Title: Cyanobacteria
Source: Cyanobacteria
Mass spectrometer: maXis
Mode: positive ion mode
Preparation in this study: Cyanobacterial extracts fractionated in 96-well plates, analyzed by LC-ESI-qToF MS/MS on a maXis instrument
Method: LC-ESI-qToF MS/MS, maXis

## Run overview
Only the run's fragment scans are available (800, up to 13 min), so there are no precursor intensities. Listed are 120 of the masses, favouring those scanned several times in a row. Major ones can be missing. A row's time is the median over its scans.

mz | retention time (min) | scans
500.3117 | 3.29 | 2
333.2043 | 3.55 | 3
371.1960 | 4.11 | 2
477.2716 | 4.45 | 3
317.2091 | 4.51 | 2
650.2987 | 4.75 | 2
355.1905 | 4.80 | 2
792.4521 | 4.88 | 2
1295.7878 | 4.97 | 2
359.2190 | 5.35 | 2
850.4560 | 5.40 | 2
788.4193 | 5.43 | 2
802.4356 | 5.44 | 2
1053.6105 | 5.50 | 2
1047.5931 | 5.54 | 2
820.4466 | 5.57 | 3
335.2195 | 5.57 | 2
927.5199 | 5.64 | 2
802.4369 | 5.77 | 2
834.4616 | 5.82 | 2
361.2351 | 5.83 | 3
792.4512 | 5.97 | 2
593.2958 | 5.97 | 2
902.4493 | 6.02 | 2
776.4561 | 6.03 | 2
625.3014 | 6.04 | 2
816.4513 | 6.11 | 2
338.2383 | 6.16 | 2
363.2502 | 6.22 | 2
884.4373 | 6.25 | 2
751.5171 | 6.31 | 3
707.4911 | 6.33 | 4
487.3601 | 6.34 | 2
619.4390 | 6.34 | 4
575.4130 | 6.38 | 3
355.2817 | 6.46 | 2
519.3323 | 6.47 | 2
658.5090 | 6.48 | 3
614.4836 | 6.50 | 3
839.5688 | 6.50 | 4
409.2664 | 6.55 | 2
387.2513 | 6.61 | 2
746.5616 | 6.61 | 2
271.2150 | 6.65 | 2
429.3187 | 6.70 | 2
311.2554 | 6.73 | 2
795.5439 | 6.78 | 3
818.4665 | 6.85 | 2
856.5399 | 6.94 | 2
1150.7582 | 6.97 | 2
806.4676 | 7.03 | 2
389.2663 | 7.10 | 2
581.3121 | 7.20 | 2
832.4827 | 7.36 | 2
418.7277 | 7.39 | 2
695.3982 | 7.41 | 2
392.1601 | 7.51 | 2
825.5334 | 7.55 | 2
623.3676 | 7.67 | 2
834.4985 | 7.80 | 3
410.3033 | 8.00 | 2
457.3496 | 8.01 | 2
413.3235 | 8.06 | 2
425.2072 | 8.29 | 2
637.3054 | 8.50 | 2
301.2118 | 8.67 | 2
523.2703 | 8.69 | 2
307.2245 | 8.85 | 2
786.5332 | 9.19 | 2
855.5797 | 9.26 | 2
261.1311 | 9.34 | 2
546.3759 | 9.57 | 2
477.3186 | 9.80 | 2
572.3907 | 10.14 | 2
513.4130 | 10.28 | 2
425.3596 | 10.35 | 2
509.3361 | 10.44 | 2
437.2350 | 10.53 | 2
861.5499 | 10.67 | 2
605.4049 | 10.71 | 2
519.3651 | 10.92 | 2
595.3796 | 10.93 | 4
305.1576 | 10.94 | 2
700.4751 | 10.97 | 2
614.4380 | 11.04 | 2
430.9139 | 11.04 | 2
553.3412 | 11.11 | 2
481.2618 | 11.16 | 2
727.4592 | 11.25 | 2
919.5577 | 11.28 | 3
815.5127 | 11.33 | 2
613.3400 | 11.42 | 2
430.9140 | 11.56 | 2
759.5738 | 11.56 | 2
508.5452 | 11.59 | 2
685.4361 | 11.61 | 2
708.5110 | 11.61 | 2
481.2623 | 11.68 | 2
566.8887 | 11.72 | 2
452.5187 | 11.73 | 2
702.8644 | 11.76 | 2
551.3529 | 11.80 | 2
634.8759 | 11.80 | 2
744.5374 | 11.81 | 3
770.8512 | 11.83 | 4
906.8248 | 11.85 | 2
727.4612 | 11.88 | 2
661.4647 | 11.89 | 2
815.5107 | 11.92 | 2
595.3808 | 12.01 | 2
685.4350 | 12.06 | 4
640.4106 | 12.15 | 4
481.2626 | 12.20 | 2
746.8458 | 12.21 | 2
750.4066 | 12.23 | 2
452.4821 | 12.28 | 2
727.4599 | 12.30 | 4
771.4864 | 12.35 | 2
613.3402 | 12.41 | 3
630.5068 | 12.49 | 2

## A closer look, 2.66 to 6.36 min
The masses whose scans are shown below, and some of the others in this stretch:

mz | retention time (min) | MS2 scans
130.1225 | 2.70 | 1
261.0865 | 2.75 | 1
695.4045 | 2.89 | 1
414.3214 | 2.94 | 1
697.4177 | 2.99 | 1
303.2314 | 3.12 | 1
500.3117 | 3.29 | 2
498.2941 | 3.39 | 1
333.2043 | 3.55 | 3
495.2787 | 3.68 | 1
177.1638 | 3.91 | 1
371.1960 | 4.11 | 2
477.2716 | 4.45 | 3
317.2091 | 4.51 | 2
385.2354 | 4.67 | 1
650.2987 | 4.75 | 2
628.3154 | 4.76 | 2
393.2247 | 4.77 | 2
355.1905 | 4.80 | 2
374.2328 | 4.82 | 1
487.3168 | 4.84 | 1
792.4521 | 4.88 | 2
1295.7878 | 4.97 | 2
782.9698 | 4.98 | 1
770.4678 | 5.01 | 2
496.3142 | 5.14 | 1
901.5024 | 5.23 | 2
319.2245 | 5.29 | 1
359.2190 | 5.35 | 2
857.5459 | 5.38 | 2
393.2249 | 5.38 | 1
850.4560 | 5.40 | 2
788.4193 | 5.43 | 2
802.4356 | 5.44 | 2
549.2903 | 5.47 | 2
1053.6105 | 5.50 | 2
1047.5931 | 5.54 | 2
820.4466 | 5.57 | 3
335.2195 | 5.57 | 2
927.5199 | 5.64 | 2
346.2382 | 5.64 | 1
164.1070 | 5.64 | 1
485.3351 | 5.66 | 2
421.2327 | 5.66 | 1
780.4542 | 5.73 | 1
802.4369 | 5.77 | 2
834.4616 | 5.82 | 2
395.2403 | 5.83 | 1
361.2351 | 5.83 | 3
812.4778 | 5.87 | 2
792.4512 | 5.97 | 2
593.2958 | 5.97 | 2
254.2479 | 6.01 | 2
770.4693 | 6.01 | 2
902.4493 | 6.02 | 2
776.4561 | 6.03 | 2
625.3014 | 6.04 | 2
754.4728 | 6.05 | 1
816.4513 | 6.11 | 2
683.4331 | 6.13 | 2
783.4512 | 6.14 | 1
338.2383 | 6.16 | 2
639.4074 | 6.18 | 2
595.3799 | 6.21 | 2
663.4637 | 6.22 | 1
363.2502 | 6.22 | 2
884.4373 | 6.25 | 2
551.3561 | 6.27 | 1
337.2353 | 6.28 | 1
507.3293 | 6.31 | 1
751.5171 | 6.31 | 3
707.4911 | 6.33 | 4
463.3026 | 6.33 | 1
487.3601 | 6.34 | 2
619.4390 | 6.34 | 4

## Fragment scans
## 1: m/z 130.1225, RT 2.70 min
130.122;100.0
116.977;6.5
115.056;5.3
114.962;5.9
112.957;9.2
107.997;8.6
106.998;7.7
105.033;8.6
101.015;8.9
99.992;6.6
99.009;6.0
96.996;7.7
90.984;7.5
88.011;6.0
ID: Best ion formula, uncertain: C7H16NO+.

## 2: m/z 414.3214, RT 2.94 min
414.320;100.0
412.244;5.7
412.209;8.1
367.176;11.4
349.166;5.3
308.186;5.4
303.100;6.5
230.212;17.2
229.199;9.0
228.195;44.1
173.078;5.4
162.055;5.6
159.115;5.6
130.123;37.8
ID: Fragment formulas: 228.195 C13H26NO2+, 130.123 C7H16NO+. Best ion formula, uncertain: C23H44NO5+.

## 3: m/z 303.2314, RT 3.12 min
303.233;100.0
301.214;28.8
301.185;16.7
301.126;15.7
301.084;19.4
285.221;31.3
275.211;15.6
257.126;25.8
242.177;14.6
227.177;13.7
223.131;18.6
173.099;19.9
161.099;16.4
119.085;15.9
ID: Neutral losses: H2O to 285.221. Fragment formulas: 285.221 C20H29O+, 227.177 C17H23+, 119.085 C9H11+. Best ion formula, uncertain: C20H31O2+.

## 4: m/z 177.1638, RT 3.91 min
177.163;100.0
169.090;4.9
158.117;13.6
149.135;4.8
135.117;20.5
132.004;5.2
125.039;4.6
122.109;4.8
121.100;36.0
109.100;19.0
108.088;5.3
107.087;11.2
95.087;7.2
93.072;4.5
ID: Neutral losses: C3H6 to 135.117, C4H8 to 121.100, C5H8 to 109.100. Fragment formulas: 135.117 C10H15+, 121.100 C9H13+, 109.100 C8H13+. Best ion formula, uncertain: C13H21+.

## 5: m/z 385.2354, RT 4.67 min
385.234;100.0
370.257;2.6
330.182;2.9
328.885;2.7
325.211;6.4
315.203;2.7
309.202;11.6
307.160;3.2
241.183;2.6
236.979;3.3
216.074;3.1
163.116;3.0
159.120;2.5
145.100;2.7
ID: Neutral losses: C2H4O2 to 325.211. Best ion formula, uncertain: C22H34NaO4+.

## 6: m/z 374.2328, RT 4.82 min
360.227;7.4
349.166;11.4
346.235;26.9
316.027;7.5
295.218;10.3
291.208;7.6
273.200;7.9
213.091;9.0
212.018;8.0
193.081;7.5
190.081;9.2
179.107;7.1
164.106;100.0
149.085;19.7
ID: Neutral losses: CO to 346.235. Assigned product ions: 346.235 C21H32NO3+, 213.091 C14H13O2+, 179.107 C11H15O2+, 164.106 C10H14NO+. Best ion formula, uncertain: C22H32NO4+.

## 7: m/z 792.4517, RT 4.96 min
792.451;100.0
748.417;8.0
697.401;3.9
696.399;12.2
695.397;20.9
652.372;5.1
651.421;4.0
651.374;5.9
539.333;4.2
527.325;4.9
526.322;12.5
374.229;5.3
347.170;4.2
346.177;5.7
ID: Best ion formula, uncertain: C41H63N5NaO9+.

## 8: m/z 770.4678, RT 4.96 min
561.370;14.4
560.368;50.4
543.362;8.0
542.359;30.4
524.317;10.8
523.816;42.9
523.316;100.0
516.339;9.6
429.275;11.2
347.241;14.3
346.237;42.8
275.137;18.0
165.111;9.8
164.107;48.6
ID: Best ion formula, uncertain: C41H64N5O9+.

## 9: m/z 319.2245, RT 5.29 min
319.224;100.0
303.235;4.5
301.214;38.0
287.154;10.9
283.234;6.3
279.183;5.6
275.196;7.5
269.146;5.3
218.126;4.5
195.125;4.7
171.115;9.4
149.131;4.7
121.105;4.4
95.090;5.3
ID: Neutral losses: H2O to 301.214. Best ion formula, uncertain: C20H31O3+. This scan alone may not settle the call.

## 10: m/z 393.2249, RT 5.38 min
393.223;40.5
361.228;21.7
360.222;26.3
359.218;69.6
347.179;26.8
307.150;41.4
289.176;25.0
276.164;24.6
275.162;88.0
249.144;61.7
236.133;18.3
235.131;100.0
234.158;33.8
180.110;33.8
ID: Neutral losses: C2H6O to 347.179. Best ion formula, uncertain: C20H34NaO6+. This scan alone may not settle the call.

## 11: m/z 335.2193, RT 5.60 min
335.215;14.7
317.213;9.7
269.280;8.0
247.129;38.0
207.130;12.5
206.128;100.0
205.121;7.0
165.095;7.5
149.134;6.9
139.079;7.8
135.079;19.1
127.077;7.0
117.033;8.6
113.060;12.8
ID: Best ion formula, uncertain: C18H32NaO4+. This scan alone may not settle the call.

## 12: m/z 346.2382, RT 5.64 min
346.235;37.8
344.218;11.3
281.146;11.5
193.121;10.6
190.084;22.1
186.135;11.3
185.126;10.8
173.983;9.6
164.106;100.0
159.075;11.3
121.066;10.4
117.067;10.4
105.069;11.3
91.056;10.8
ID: Fragments: 193.121 C12H17O2+, 190.084 C11H12NO2+, 164.106 C10H14NO+, 121.066 C8H9O+, 105.069 C8H9+. Best ion formula, uncertain: C21H32NO3+.

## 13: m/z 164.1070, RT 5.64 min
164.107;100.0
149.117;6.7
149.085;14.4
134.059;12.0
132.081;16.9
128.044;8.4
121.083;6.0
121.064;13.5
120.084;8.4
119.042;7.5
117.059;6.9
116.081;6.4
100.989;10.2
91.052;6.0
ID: Assigned ions: 134.059 C8H8NO+, 132.081 C9H10N+, 121.064 C8H9O+, 91.052 C7H7+. The ion is C10H14NO+.

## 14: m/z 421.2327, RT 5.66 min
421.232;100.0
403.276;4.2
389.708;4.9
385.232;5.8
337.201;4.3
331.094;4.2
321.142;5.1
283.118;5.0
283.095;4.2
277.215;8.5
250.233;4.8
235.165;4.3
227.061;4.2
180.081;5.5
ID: Fragment formulas: 385.232 C17H38O7P+, 321.142 C12H27NaO6P+. [M+Na]+ of C18H39O7P; best candidate, uncertain: Tri(butoxyethyl)phosphate, CCCCOCCOP(=O)(OCCOCCCC)OCCOCCCC.

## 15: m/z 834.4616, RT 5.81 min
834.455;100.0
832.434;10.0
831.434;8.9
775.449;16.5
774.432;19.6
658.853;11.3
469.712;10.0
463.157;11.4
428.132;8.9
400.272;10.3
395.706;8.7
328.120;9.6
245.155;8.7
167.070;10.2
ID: Neutral losses: C2H4O2 to 774.432. C43H65N5NaO10+; most likely C43H65N5O10 as [M+Na]+. No structure assigned. This ion alone may not settle the call.

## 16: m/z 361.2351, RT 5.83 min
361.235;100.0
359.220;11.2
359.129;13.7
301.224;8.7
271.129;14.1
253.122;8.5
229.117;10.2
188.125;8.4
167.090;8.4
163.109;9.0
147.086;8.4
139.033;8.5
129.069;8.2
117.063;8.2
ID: Best ion formula, uncertain: C22H33O4+. This scan alone may not settle the call.

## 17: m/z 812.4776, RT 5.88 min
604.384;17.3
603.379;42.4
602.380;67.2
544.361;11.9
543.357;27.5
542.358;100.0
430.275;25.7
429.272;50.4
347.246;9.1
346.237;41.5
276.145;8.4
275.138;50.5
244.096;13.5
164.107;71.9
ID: Elutes with scan 15, and the two masses fit one molecule, C43H65N5O10, as [M+Na]+ there and [M+H]+ here. Assigned product ions: 275.138 C15H19N2O3+, 164.107 C10H14NO+. [M+H]+ of C43H65N5O10; a weak lead is Majusculamide D, CCCCC(C)CC(C)C(=O)N(C)C(Cc1ccc(OC)cc1)C(=O)NC(C(=O)N(C)C(C(=O)N1CC(O)CC1C(=O)N1C(=O)C=CC1C)C(C)C)C(C)OC(C)=O or something close to it.
Ranked candidates for C43H65N5O10 [M+H]+: Majusculamide D, CCCCC(C)CC(C)C(=O)N(C)C(Cc1ccc(OC)cc1)C(=O)NC(C(=O)N(C)C(C(=O)N1CC(O)CC1C(=O)N1C(=O)C=CC1C)C(C)C)C(C)OC(C)=O, p=0.08 | CCCCC(C)CC(C)C(=O)N(C)C(Cc1ccc(OC)cc1)C(=O)NC(=O)C(C(C)OC(C)=O)N(C)C(C(=O)N1CC(O)CC1C(=O)N1C(=O)C=CC1C)C(C)C, p=0.04 | other, p=0.88

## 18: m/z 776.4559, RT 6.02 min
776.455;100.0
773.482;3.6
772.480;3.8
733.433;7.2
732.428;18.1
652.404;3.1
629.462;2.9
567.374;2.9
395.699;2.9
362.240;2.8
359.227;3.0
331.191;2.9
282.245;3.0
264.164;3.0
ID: Best ion formula, uncertain: C41H63N5NaO8+. This ion alone may not settle the call.

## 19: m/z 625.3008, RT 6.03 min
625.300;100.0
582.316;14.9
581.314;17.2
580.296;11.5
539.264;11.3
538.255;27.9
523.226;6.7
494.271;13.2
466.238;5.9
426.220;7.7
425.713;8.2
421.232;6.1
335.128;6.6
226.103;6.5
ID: Neutral losses: CO2 to 581.314. C36H41N4O6+; most likely C36H40N4O6 as [M+H]+. No structure assigned. Likely class: Tetrapyrroles and derivatives. This scan alone may not settle the call.

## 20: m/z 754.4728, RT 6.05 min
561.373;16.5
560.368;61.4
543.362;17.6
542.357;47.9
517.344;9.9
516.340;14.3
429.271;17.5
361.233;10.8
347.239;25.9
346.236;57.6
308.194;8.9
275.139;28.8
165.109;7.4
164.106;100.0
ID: Peaks explained: 275.139 C15H19N2O3+, 164.106 C10H14NO+. Best ion formula, uncertain: C41H64N5O8+. Likely class: Peptidomimetics.

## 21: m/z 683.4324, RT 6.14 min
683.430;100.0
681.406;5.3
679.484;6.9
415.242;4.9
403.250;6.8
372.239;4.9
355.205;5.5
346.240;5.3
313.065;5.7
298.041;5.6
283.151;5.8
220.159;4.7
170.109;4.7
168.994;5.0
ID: Best ion formula, uncertain: C35H64NaO11+. This ion alone may not settle the call.

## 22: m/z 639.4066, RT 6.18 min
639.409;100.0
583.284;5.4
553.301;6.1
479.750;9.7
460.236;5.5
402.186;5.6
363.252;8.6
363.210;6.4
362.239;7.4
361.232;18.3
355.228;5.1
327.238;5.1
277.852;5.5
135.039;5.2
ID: [M+Na]+ of C33H60O10; a weak lead is Nonoxynol-9, CCCCCCCCCc1ccc(OCCOCCOCCOCCOCCOCCOCCOCCOCCO)cc1 or something close to it. This ion alone may not settle the call.

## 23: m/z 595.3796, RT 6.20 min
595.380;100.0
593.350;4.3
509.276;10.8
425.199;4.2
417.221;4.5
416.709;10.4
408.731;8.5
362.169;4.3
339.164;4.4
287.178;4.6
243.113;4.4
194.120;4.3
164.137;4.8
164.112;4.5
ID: Best ion formula, uncertain: C31H56NaO9+. This ion alone may not settle the call.

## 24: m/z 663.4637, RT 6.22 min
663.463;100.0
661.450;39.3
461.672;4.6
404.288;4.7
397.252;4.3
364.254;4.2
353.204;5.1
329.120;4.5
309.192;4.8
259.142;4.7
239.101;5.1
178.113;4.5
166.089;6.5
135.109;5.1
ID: Best ion formula, uncertain: C40H64NaO6+. This scan alone may not settle the call.

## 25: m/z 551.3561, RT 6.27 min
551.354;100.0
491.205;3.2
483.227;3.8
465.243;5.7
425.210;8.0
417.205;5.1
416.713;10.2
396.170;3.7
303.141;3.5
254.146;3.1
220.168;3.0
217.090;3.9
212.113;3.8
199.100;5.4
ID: Best ion formula, uncertain: C29H52NaO8+. This ion alone may not settle the call.

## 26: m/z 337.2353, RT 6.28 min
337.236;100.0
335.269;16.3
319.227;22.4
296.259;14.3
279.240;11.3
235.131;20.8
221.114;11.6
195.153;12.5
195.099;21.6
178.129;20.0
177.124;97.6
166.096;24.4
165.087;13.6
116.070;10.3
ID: Best ion formula, uncertain: C20H33O4+. This scan alone may not settle the call. Much of the strong signal is not assigned to this ion.

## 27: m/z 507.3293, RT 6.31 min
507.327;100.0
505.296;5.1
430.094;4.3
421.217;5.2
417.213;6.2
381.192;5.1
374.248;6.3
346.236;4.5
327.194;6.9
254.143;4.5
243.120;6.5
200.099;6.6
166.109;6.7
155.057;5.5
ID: Best ion formula, uncertain: C29H47O7+. This scan alone may not settle the call.

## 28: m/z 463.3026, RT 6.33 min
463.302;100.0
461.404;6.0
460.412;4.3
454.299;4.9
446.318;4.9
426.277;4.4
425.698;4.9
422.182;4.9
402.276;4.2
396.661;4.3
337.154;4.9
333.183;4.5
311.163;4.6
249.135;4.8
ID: Best ion formula, uncertain: C25H44NaO6+. This ion alone may not settle the call.

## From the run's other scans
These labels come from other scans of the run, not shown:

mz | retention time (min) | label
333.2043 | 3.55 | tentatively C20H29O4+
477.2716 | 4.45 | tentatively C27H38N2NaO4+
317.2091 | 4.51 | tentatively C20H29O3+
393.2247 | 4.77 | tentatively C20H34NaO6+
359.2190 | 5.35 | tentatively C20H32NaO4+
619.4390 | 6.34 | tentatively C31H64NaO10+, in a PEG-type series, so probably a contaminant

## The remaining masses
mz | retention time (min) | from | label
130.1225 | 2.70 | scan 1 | tentatively C7H16NO+
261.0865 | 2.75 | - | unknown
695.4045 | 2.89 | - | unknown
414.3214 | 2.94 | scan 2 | tentatively C23H44NO5+
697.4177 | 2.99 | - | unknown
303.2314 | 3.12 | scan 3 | tentatively C20H31O2+
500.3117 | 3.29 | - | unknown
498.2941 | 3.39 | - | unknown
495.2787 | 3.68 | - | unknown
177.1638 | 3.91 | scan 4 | tentatively C13H21+
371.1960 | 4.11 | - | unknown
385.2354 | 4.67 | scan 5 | tentatively C22H34NaO4+
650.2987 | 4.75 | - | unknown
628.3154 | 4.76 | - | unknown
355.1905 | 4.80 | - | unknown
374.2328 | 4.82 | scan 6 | tentatively C22H32NO4+
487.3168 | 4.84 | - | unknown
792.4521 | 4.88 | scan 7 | tentatively C41H63N5NaO9+
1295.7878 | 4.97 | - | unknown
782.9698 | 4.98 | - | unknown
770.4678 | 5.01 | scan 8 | tentatively C41H64N5O9+
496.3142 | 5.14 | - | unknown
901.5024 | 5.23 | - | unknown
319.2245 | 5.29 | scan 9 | tentatively C20H31O3+
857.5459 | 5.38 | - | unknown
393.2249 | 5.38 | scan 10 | tentatively C20H34NaO6+
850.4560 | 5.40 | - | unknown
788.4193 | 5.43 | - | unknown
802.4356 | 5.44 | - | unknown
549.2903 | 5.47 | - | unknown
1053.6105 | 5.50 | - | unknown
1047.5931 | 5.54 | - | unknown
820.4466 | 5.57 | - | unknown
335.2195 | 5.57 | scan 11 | tentatively C18H32NaO4+
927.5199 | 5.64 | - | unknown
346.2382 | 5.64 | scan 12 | tentatively C21H32NO3+
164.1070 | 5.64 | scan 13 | C10H14NO+
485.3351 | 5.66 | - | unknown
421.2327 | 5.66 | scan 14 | tentatively Tri(butoxyethyl)phosphate, C18H39O7P [M+Na]+, usually a lab contaminant
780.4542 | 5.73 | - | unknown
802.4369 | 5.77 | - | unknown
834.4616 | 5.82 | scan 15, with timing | probably [M+Na]+ of the molecule that gives 812.4778 (tentatively Majusculamide D or an isomer)
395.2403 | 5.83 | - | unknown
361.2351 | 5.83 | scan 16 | tentatively C22H33O4+
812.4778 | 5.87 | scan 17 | tentatively Majusculamide D or an isomer, C43H65N5O10 [M+H]+
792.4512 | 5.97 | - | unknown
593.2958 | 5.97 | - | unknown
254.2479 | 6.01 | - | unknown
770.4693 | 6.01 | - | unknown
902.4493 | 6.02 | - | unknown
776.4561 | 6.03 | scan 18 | tentatively C41H63N5NaO8+
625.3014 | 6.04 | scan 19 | probably C36H40N4O6 [M+H]+
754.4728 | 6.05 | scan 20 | tentatively C41H64N5O8+
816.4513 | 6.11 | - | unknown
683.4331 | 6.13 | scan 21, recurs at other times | tentatively C35H64NaO11+ (perhaps background, or a peak's tail)
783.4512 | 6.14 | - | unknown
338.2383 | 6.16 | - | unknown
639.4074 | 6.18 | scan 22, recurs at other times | tentatively Nonoxynol-9 or an isomer, C33H60O10 [M+Na]+, usually a lab contaminant (perhaps background, or a peak's tail)
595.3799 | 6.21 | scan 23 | tentatively C31H56NaO9+
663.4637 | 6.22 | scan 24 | tentatively C40H64NaO6+, in a PEG-type series, so probably a contaminant
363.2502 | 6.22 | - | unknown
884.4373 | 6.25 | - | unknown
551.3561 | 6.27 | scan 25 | tentatively C29H52NaO8+
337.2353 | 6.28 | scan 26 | tentatively C20H33O4+ (the spectrum may be mixed)
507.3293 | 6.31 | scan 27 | tentatively C29H47O7+
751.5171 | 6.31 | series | likely a PEG-type polymer or detergent, in a series with steps of C2H4O
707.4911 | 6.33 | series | likely a PEG-type polymer or detergent, in a series with steps of C2H4O
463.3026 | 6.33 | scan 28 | tentatively C25H44NaO6+
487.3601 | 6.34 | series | likely a PEG-type polymer or detergent, in a series with steps of C2H4O

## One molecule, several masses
- At 5.87 min, 2 masses probably come from one molecule, tentatively Majusculamide D or an isomer (C43H65N5O10): 812.4778 [M+H]+ and 834.4616 [M+Na]+.